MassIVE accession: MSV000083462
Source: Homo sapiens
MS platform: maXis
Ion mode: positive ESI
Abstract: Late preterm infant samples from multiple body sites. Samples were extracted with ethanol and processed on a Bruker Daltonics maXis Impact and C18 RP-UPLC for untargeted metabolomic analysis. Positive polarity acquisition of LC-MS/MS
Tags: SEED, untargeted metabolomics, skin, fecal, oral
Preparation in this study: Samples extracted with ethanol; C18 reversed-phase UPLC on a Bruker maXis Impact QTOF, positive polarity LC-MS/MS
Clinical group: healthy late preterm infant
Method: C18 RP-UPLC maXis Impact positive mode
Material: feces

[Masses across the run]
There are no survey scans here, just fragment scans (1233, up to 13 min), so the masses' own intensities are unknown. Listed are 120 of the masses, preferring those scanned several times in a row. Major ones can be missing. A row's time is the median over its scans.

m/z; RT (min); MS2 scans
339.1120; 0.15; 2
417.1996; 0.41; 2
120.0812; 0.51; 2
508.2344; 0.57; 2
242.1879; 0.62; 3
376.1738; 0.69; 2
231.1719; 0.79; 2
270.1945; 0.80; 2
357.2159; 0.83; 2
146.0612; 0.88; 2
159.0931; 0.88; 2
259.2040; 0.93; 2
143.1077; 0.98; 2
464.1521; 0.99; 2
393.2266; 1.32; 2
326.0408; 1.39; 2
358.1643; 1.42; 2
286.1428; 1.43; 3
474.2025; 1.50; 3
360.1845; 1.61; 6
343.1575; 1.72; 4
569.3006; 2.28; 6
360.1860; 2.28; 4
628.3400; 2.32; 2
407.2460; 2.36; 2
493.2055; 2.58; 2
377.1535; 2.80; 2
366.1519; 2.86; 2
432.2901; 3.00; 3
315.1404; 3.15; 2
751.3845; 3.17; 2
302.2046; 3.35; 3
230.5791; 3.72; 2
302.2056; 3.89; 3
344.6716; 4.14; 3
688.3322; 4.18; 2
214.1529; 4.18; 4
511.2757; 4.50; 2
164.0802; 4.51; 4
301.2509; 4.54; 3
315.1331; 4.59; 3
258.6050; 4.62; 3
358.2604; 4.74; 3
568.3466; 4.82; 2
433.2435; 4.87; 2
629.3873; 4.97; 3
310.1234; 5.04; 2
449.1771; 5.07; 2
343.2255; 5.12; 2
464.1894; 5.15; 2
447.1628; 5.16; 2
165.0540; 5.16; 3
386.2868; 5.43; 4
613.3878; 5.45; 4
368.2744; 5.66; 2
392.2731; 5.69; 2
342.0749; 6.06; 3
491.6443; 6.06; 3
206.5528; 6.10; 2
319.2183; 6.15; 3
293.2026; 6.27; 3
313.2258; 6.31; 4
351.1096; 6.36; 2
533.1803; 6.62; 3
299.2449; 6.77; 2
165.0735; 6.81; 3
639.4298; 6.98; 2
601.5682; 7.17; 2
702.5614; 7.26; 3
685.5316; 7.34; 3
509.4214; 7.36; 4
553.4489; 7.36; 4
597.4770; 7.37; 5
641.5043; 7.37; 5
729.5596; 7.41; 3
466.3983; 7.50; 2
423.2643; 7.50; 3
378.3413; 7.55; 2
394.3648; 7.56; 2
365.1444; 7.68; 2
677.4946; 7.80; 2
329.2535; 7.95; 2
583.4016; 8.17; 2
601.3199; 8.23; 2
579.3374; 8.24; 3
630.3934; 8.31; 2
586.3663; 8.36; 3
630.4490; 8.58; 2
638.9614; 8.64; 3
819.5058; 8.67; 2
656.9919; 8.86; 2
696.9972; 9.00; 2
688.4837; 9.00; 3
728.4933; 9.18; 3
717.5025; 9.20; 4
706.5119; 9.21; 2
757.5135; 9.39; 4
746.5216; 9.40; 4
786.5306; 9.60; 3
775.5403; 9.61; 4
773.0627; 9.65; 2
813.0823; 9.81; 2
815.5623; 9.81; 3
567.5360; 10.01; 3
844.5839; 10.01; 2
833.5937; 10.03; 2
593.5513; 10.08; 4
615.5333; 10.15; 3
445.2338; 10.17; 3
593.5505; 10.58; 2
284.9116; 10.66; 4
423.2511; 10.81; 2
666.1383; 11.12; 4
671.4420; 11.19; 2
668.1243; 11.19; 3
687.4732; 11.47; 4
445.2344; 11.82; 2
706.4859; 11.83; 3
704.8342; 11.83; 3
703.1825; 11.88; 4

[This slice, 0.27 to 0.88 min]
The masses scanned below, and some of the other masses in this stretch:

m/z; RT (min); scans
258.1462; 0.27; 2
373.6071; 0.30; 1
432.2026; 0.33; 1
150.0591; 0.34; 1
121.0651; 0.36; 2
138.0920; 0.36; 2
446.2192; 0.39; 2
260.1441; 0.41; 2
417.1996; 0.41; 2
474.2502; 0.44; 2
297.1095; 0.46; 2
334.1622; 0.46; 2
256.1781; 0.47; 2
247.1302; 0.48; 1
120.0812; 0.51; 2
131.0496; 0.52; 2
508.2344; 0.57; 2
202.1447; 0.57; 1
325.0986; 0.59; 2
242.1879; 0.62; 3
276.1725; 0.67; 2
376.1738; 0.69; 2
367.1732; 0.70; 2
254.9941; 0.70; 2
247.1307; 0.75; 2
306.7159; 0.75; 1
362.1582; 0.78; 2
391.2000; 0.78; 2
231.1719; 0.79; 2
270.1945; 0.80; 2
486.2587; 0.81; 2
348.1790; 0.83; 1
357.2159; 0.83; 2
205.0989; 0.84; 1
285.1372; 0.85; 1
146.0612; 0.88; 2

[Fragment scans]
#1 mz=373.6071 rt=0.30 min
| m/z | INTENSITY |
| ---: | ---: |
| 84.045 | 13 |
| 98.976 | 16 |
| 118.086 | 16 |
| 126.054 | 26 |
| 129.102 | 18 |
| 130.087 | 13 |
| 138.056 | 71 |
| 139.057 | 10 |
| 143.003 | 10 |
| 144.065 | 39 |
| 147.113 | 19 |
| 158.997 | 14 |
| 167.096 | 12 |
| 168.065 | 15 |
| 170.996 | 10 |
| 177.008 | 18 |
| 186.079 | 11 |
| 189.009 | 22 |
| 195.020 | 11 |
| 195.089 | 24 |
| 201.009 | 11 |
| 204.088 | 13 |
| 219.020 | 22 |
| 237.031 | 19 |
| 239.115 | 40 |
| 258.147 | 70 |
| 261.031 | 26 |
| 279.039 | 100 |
Small ions: 118.086 C5H12NO2+.

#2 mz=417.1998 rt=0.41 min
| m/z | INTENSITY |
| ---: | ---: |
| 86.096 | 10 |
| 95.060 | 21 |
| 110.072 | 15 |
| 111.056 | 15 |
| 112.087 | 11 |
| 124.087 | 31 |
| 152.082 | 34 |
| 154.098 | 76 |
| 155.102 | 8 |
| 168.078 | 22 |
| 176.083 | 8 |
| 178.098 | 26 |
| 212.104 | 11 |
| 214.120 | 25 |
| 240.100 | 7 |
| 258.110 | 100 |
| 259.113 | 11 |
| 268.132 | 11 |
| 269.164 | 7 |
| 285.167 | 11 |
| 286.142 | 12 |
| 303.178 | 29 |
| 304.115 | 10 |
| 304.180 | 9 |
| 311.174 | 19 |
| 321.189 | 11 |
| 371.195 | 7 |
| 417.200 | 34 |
Precursor loses C8H13NO5 to 214.120. Small ions: 86.096 C5H12N+. Formula candidates: C17H29N4O8+ 0.13.

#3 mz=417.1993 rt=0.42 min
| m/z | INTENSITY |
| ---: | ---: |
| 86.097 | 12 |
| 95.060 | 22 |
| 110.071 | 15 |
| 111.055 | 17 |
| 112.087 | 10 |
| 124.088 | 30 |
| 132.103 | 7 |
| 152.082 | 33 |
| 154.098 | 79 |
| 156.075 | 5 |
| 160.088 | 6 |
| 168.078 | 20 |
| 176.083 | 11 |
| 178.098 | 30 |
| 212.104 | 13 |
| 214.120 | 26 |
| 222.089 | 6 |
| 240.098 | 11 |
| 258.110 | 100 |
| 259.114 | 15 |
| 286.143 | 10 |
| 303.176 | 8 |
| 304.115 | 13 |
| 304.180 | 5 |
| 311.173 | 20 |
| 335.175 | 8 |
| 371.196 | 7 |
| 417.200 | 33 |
Precursor loses C8H13NO5 to 214.120. Small ions: 86.097 C5H12N+. Formula candidates: C17H29N4O8+ 0.15.

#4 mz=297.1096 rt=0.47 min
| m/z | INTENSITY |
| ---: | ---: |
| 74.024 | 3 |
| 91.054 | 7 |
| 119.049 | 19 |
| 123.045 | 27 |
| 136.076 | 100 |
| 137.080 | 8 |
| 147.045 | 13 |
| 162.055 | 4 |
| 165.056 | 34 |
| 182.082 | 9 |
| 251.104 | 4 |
[M+H]+ of C13H16N2O6; best candidate, uncertain: NC(CC(=O)NC(Cc1ccc(O)cc1)C(=O)O)C(=O)O.
Possible structures for C13H16N2O6 [M+H]+ (probability):
NC(CC(=O)NC(Cc1ccc(O)cc1)C(=O)O)C(=O)O, p=62%
Aspartyltyrosine, NC(CC(=O)O)C(=O)NC(Cc1ccc(O)cc1)C(=O)O, p=12%
NC(CC(=O)OC(=O)C(N)Cc1ccc(O)cc1)C(=O)O, p=3%
none of these, p=23%
Annotated peaks:
91.054: C7H7+
119.049: C8H7O+
123.045: C7H7O2+
136.076: C8H10NO+
147.045: C9H7O2+
162.055: C9H8NO2+
165.056: C9H9O3+
182.082: C9H12NO3+
251.104: C12H15N2O4+ loss of CH2O2

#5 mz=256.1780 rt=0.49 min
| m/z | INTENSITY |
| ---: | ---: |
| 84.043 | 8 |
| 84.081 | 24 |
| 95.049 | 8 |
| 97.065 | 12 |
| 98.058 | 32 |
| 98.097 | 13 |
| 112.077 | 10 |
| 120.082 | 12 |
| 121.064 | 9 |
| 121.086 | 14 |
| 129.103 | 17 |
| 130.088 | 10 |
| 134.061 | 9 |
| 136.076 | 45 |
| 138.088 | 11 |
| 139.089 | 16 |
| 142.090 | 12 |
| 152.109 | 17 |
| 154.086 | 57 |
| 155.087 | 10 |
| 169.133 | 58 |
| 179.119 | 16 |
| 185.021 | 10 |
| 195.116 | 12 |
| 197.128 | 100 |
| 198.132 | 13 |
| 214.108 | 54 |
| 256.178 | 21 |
Likely formula C11H21N5O2 ([M+H]+, ion C11H22N5O2+). Likely class: Carboxylic acids and derivatives. This scan alone may not settle the call.
Possible structures for C11H21N5O2 [M+H]+ (probability):
CC(C)C1NC(=O)C(CCCNC(=N)N)NC1=O (in silico), p=15%
none of these, p=85%
Annotated peaks:
84.081: C5H10N+
95.049: C6H7O+
97.065: C6H9O+
98.097: C6H12N+
112.077: C6H10NO+
120.082: C8H10N+
129.103: C6H13N2O+
130.088: C6H12NO2+
134.061: C8H8NO+
136.076: C8H10NO+
139.089: C7H11N2O+
152.109: C9H14NO+
154.086: C8H12NO2+
169.133: C9H17N2O+ loss of C2H5N3O
179.119: C10H15N2O+ loss of CH7N3O
195.116: C10H15N2O2+ loss of CH7N3
197.128: C10H17N2O2+ loss of CH5N3
256.178: C11H22N5O2+ (precursor)

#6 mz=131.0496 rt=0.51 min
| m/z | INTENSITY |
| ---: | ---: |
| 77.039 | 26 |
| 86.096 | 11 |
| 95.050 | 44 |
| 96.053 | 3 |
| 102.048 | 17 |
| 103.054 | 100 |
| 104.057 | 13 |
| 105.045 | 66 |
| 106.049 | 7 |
Precursor loses CO to 103.054.

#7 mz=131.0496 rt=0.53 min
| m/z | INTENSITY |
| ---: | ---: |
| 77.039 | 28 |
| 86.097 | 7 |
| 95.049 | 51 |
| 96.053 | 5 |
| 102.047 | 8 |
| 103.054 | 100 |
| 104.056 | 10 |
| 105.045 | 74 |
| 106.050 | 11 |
The ion is C9H7O+.

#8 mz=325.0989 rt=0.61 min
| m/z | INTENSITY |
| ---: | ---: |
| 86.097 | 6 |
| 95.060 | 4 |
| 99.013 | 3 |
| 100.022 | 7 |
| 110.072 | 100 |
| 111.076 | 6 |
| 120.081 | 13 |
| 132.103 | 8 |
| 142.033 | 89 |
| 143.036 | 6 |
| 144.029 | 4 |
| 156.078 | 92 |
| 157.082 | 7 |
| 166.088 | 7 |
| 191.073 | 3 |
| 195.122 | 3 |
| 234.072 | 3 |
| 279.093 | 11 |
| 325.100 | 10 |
Precursor loses CH2O2 to 279.093. Small ions: 86.097 C5H12N+.

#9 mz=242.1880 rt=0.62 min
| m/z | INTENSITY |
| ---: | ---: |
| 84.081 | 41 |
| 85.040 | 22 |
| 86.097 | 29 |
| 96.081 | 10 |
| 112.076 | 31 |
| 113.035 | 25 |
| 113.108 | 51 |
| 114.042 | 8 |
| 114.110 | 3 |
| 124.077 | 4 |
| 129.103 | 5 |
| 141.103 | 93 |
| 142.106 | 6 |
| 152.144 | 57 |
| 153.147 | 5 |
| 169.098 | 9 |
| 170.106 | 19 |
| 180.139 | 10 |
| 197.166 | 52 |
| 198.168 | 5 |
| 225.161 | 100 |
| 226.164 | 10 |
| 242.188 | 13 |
Likely formula C12H23N3O2 ([M+H]+, ion C12H24N3O2+).
Possible structures for C12H23N3O2 [M+H]+ (probability):
3-(4-aminobutyl)-6-(2-methylpropyl)piperazine-2,5-dione, CC(C)CC1NC(=O)C(CCCCN)NC1=O, p=25%
3-(4-aminobutyl)-6-[(2S)-butan-2-yl]piperazine-2,5-dione, CCC(C)C1NC(=O)C(CCCCN)NC1=O (in silico), p=6%
none of these, p=69%
Annotated peaks:
84.081: C5H10N+
85.040: C3H5N2O+
86.097: C5H12N+
96.081: C6H10N+
112.076: C6H10NO+
113.035: C4H5N2O2+
113.108: C6H13N2+
124.077: C7H10NO+
129.103: C6H13N2O+
141.103: C7H13N2O+
152.144: C10H18N+ loss of C2H6N2O2
169.098: C8H13N2O2+ loss of C4H11N
180.139: C11H18NO+ loss of CH6N2O
197.166: C11H21N2O+ loss of CH3NO
225.161: C12H21N2O2+ loss of NH3
242.188: C12H24N3O2+ (precursor)

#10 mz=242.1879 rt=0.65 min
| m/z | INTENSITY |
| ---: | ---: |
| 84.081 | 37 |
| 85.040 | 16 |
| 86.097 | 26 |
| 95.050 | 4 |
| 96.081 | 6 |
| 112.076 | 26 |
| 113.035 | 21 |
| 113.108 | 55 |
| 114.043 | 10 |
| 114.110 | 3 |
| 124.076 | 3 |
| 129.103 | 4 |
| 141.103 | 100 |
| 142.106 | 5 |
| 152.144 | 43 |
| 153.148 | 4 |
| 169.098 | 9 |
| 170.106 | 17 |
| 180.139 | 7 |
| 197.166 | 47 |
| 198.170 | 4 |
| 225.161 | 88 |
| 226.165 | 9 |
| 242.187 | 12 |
Likely formula C12H23N3O2 ([M+H]+, ion C12H24N3O2+).
Annotated peaks:
84.081: C5H10N+
85.040: C3H5N2O+
86.097: C5H12N+
96.081: C6H10N+
112.076: C6H10NO+
113.035: C4H5N2O2+
113.108: C6H13N2+
141.103: C7H13N2O+
152.144: C10H18N+ loss of C2H6N2O2
169.098: C8H13N2O2+ loss of C4H11N
180.139: C11H18NO+ loss of CH6N2O
197.166: C11H21N2O+ loss of CH3NO
225.161: C12H21N2O2+ loss of NH3
242.187: C12H24N3O2+ (precursor)

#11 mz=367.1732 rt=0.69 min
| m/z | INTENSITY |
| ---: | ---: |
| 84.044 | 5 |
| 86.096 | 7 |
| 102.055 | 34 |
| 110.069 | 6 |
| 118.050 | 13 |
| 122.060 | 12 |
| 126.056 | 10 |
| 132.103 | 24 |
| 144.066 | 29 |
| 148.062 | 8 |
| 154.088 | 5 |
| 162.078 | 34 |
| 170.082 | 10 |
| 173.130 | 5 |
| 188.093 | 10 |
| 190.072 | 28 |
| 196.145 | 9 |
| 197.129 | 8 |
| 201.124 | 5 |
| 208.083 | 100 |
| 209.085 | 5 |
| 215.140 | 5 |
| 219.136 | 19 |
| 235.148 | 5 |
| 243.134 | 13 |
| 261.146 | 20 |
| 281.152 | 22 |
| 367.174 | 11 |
Ion formula probably C14H27N2O9+.
Annotated peaks:
84.044: C4H6NO+
86.096: C5H12N+
102.055: C4H8NO2+
118.050: C4H8NO3+
122.060: C7H8NO+
126.056: C6H8NO2+
132.103: C6H14NO2+
144.066: C6H10NO3+
148.062: C5H10NO4+
154.088: C8H12NO2+
162.078: C6H12NO4+
170.082: C8H12NO3+
173.130: C8H17N2O2+
188.093: C8H14NO4+
190.072: C7H12NO5+
197.129: C10H17N2O2+
201.124: C9H17N2O3+
208.083: C7H14NO6+
215.140: C10H19N2O3+
219.136: C9H19N2O4+
235.148: C13H19N2O2+
243.134: C11H19N2O4+
261.146: C11H21N2O5+
367.174: C14H27N2O9+ (precursor)

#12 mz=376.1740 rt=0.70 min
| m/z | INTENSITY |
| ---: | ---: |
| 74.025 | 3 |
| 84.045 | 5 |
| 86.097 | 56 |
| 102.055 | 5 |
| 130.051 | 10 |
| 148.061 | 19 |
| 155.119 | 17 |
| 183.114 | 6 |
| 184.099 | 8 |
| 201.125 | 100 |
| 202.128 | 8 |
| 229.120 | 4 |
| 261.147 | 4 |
Likely formula C15H25N3O8 ([M+H]+, ion C15H26N3O8+).
Possible structures for C15H25N3O8 [M+H]+ (probability):
Asp-Ile-Glu, CCC(C)C(NC(=O)C(N)CC(=O)O)C(=O)NC(CCC(=O)O)C(=O)O, p=11%
Asp-Leu-Glu, CC(C)CC(NC(=O)C(N)CC(=O)O)C(=O)NC(CCC(=O)O)C(=O)O, p=9%
CC(C)CC(NC(=O)CC(N)C(=O)O)C(=O)NC(CCC(=O)O)C(=O)O (in silico), p=4%
none of these, p=76%
Annotated peaks:
84.045: C4H6NO+
86.097: C5H12N+
102.055: C4H8NO2+
130.051: C5H8NO3+
148.061: C5H10NO4+
155.119: C8H15N2O+
183.114: C9H15N2O2+
184.099: C9H14NO3+
201.125: C9H17N2O3+
229.120: C10H17N2O4+
261.147: C11H21N2O5+

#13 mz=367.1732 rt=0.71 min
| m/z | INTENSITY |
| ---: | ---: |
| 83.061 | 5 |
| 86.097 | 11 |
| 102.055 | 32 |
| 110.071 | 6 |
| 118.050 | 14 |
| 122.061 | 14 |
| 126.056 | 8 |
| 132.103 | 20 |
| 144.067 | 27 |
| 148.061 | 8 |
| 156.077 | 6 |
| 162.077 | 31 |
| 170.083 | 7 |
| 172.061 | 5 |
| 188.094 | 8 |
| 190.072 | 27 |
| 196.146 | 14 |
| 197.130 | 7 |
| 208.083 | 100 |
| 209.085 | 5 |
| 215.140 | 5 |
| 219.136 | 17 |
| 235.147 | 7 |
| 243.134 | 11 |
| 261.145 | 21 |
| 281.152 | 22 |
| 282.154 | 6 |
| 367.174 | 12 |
Ion formula probably C14H27N2O9+.
Annotated peaks:
83.061: C4H7N2+
86.097: C5H12N+
102.055: C4H8NO2+
118.050: C4H8NO3+
122.061: C7H8NO+
126.056: C6H8NO2+
132.103: C6H14NO2+
144.067: C6H10NO3+
148.061: C5H10NO4+
162.077: C6H12NO4+
170.083: C8H12NO3+
172.061: C7H10NO4+
188.094: C8H14NO4+
190.072: C7H12NO5+
197.130: C10H17N2O2+
208.083: C7H14NO6+
215.140: C10H19N2O3+
219.136: C9H19N2O4+
235.147: C13H19N2O2+
243.134: C11H19N2O4+
261.145: C11H21N2O5+
367.174: C14H27N2O9+ (precursor)

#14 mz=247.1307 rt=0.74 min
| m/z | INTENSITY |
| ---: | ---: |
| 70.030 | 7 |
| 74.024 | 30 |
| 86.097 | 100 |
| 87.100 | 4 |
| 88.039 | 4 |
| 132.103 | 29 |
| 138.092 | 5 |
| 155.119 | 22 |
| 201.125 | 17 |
Likely formula C10H18N2O5 ([M+H]+, ion C10H19N2O5+).
Possible structures for C10H18N2O5 [M+H]+ (probability):
beta-Aspartylleucine, CC(C)CC(NC(=O)CC(N)C(=O)O)C(=O)O, p=45%
none of these, p=55%
Annotated peaks:
70.030: C3H4NO+
74.024: C2H4NO2+
86.097: C5H12N+
132.103: C6H14NO2+
138.092: C8H12NO+
155.119: C8H15N2O+ loss of C2H4O4
201.125: C9H17N2O3+ loss of CH2O2

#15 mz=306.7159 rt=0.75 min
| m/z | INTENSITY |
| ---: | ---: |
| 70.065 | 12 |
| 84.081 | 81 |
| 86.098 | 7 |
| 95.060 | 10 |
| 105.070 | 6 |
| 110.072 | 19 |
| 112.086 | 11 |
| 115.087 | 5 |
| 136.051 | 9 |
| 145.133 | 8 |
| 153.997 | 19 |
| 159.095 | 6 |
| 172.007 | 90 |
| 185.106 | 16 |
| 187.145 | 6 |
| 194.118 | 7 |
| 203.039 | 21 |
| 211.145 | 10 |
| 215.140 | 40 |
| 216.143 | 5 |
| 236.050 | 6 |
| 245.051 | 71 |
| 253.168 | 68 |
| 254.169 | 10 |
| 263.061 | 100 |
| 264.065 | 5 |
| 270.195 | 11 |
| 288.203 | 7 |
Small ions: 86.098 C5H12N+, 84.081 C5H10N+, 70.065 C4H8N+.

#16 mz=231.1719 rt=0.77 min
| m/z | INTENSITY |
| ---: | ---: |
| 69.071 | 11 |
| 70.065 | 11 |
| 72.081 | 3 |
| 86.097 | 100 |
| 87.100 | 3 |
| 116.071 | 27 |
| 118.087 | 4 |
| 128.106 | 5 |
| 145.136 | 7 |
Tentatively H-Ile-Val-OH, CCC(C)C(N)C(=O)NC(C(=O)O)C(C)C or a related isomer (C11H22N2O3, [M+H]+). Likely class: Carboxylic acids and derivatives.
Possible structures for C11H22N2O3 [M+H]+ (probability):
H-Ile-Val-OH, CCC(C)C(N)C(=O)NC(C(=O)O)C(C)C, p=11%
Leucylvaline, CC(C)CC(N)C(=O)NC(C(=O)O)C(C)C, p=9%
none of these, p=80%
Annotated peaks:
69.071: C5H9+
70.065: C4H8N+
86.097: C5H12N+
116.071: C5H10NO2+
128.106: C7H14NO+

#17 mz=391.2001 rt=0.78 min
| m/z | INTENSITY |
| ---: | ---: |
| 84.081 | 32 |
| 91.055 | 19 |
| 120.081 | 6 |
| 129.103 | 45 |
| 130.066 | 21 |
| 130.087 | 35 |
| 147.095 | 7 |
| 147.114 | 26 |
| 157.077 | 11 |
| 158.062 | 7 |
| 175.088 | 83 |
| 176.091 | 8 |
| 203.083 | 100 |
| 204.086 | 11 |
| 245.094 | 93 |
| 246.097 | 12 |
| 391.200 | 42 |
Likely formula C19H26N4O5 ([M+H]+, ion C19H27N4O5+). Likely class: Carboxylic acids and derivatives.
Possible structures for C19H26N4O5 [M+H]+ (probability):
NCCCCC(NC(=O)CC1NC(=O)C(Cc2ccccc2)NC1=O)C(=O)O (in silico), p=19%
none of these, p=81%
Annotated peaks:
84.081: C5H10N+
91.055: C7H7+
120.081: C8H10N+
129.103: C6H13N2O+
130.066: C9H8N+
130.087: C6H12NO2+
147.114: C6H15N2O2+
157.077: C10H9N2+
158.062: C10H8NO+
175.088: C10H11N2O+
203.083: C11H11N2O2+
245.094: C13H13N2O3+
391.200: C19H27N4O5+ (precursor)

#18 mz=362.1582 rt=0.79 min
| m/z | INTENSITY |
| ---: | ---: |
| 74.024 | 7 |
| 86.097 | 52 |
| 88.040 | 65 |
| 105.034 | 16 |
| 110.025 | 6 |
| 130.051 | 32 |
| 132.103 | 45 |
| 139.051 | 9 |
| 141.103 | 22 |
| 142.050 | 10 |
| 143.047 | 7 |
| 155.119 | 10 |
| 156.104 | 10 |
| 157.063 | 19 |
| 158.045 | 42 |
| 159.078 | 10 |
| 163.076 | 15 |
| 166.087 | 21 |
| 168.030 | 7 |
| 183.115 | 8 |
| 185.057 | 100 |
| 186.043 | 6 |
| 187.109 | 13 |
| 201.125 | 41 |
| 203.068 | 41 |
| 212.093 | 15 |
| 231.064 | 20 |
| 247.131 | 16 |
Likely formula C14H23N3O8 ([M+H]+, ion C14H24N3O8+). Likely class: Polypeptides.
Possible structures for C14H23N3O8 [M+H]+ (probability):
Asp-Asp-Ile, CCC(C)C(NC(=O)C(CC(=O)O)NC(=O)C(N)CC(=O)O)C(=O)O, p=13%
Asp-Asp-Leu, CC(C)CC(NC(=O)C(CC(=O)O)NC(=O)C(N)CC(=O)O)C(=O)O, p=11%
none of these, p=76%
Annotated peaks:
74.024: C2H4NO2+
86.097: C5H12N+
88.040: C3H6NO2+
105.034: C7H5O+
110.025: C5H4NO2+
130.051: C5H8NO3+
132.103: C6H14NO2+
139.051: C6H7N2O2+
141.103: C7H13N2O+
142.050: C6H8NO3+
143.047: C5H7N2O3+
155.119: C8H15N2O+
156.104: C8H14NO2+
157.063: C6H9N2O3+
158.045: C6H8NO4+
159.078: C6H11N2O3+
163.076: C10H11O2+
166.087: C9H12NO2+
168.030: C7H6NO4+
183.115: C9H15N2O2+
185.057: C7H9N2O4+
187.109: C8H15N2O3+
201.125: C9H17N2O3+
203.068: C7H11N2O5+
212.093: C10H14NO4+
247.131: C10H19N2O5+

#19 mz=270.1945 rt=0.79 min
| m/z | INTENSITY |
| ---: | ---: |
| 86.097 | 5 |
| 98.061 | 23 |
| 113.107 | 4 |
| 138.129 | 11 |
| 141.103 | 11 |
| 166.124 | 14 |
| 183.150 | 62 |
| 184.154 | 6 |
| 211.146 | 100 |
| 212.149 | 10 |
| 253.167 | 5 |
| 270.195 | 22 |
Likely formula C12H23N5O2 ([M+H]+, ion C12H24N5O2+). Likely class: Carboxylic acids and derivatives.
Possible structures for C12H23N5O2 [M+H]+ (probability):
cyclo(L-Leu-Arg), CC(C)CC1NC(=O)C(CCCNC(=N)N)NC1=O, p=44%
CCC(C)C1NC(=O)C(CCCNC(=N)N)NC1=O (in silico), p=7%
none of these, p=49%
Annotated peaks:
86.097: C5H12N+
98.061: C5H8NO+
113.107: C6H13N2+
138.129: C9H16N+
141.103: C7H13N2O+
166.124: C10H16NO+
183.150: C10H19N2O+ loss of C2H5N3O
211.146: C11H19N2O2+ loss of CH5N3
253.167: C12H21N4O2+ loss of NH3
270.195: C12H24N5O2+ (precursor)

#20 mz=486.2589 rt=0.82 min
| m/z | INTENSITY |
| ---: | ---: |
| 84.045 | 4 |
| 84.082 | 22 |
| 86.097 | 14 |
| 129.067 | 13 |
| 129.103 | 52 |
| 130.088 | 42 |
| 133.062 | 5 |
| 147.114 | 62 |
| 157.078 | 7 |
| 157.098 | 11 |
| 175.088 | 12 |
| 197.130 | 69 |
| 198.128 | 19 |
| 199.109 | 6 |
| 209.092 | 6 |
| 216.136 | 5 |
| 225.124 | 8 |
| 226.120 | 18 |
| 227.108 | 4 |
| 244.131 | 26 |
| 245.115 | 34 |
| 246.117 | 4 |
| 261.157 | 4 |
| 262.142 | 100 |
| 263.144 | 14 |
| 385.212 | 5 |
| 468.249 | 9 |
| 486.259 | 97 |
Likely formula C21H35N5O8 ([M+H]+, ion C21H36N5O8+). Likely class: Polypeptides.
Possible structures for C21H35N5O8 [M+H]+ (probability):
CCC(C)C(NC(=O)C1CCC(=O)N1)C(=O)NC(CC(=O)O)C(=O)NC(CCCCN)C(=O)O (in silico), p=10%
CC(C)CC(NC(=O)C1CCC(=O)N1)C(=O)NC(CC(=O)O)C(=O)NC(CCCCN)C(=O)O (in silico), p=4%
none of these, p=86%
Annotated peaks:
84.045: C4H6NO+
84.082: C5H10N+
86.097: C5H12N+
129.067: C5H9N2O2+
129.103: C6H13N2O+
130.088: C6H12NO2+
133.062: C4H9N2O3+
147.114: C6H15N2O2+
157.078: C10H9N2+
157.098: C7H13N2O2+
175.088: C10H11N2O+
197.130: C10H17N2O2+
198.128: C14H16N+
199.109: C9H15N2O3+
209.092: C10H13N2O3+
216.136: C9H18N3O3+
225.124: C11H17N2O3+
226.120: C10H16N3O3+
227.108: C15H15O2+
244.131: C10H18N3O4+
245.115: C10H17N2O5+
261.157: C10H21N4O4+
262.142: C10H20N3O5+
385.212: C17H29N4O6+
468.249: C21H34N5O7+ loss of H2O
486.259: C21H36N5O8+ (precursor)

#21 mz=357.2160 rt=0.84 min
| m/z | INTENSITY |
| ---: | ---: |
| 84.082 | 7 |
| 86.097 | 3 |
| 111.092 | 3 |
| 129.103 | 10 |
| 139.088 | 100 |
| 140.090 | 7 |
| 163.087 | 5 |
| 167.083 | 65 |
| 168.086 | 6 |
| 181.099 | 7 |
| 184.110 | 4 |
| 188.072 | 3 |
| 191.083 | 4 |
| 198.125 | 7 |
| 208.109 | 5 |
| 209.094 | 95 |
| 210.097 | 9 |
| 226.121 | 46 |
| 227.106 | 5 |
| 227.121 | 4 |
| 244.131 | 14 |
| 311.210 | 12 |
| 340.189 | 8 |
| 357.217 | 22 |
Ion formula probably C16H29N4O5+.
Annotated peaks:
84.082: C5H10N+
129.103: C6H13N2O+
139.088: C7H11N2O+
163.087: C9H11N2O+
167.083: C8H11N2O2+
181.099: C9H13N2O2+
198.125: C9H16N3O2+
208.109: C10H14N3O2+
209.094: C10H13N2O3+
226.121: C10H16N3O3+
227.121: C14H15N2O+
244.131: C10H18N3O4+
311.210: C15H27N4O3+ loss of CH2O2
340.189: C16H26N3O5+ loss of NH3
357.217: C16H29N4O5+ (precursor)

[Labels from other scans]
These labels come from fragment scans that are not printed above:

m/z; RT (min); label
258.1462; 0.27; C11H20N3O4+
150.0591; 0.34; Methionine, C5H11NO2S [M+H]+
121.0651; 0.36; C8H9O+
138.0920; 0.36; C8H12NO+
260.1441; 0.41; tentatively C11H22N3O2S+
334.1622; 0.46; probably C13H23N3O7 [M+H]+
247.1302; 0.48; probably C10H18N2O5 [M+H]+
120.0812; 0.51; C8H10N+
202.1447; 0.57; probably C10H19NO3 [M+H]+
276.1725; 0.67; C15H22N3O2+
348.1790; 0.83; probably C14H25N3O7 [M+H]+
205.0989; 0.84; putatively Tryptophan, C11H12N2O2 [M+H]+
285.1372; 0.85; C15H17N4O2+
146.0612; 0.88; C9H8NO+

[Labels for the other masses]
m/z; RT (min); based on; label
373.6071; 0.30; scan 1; unassigned
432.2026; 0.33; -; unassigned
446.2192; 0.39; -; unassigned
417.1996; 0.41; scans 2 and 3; unassigned
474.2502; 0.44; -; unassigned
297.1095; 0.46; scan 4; tentatively NC(CC(=O)NC(Cc1ccc(O)cc1)C(=O)O)C(=O)O, C13H16N2O6 [M+H]+
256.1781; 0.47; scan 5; probably C11H21N5O2 [M+H]+
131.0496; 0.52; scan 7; probably C9H7O+
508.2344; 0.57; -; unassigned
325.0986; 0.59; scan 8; unassigned
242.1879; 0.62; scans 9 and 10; probably C12H23N3O2 [M+H]+
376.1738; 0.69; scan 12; probably C15H25N3O8 [M+H]+
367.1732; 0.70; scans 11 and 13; tentatively C14H27N2O9+
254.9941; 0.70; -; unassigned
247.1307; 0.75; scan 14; probably C10H18N2O5 [M+H]+
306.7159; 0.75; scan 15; unassigned
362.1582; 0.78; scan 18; probably C14H23N3O8 [M+H]+
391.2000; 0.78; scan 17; probably C19H26N4O5 [M+H]+
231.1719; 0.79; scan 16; tentatively H-Ile-Val-OH or an isomer, C11H22N2O3 [M+H]+
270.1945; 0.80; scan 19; probably C12H23N5O2 [M+H]+
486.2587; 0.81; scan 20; probably C21H35N5O8 [M+H]+
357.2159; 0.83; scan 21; tentatively C16H29N4O5+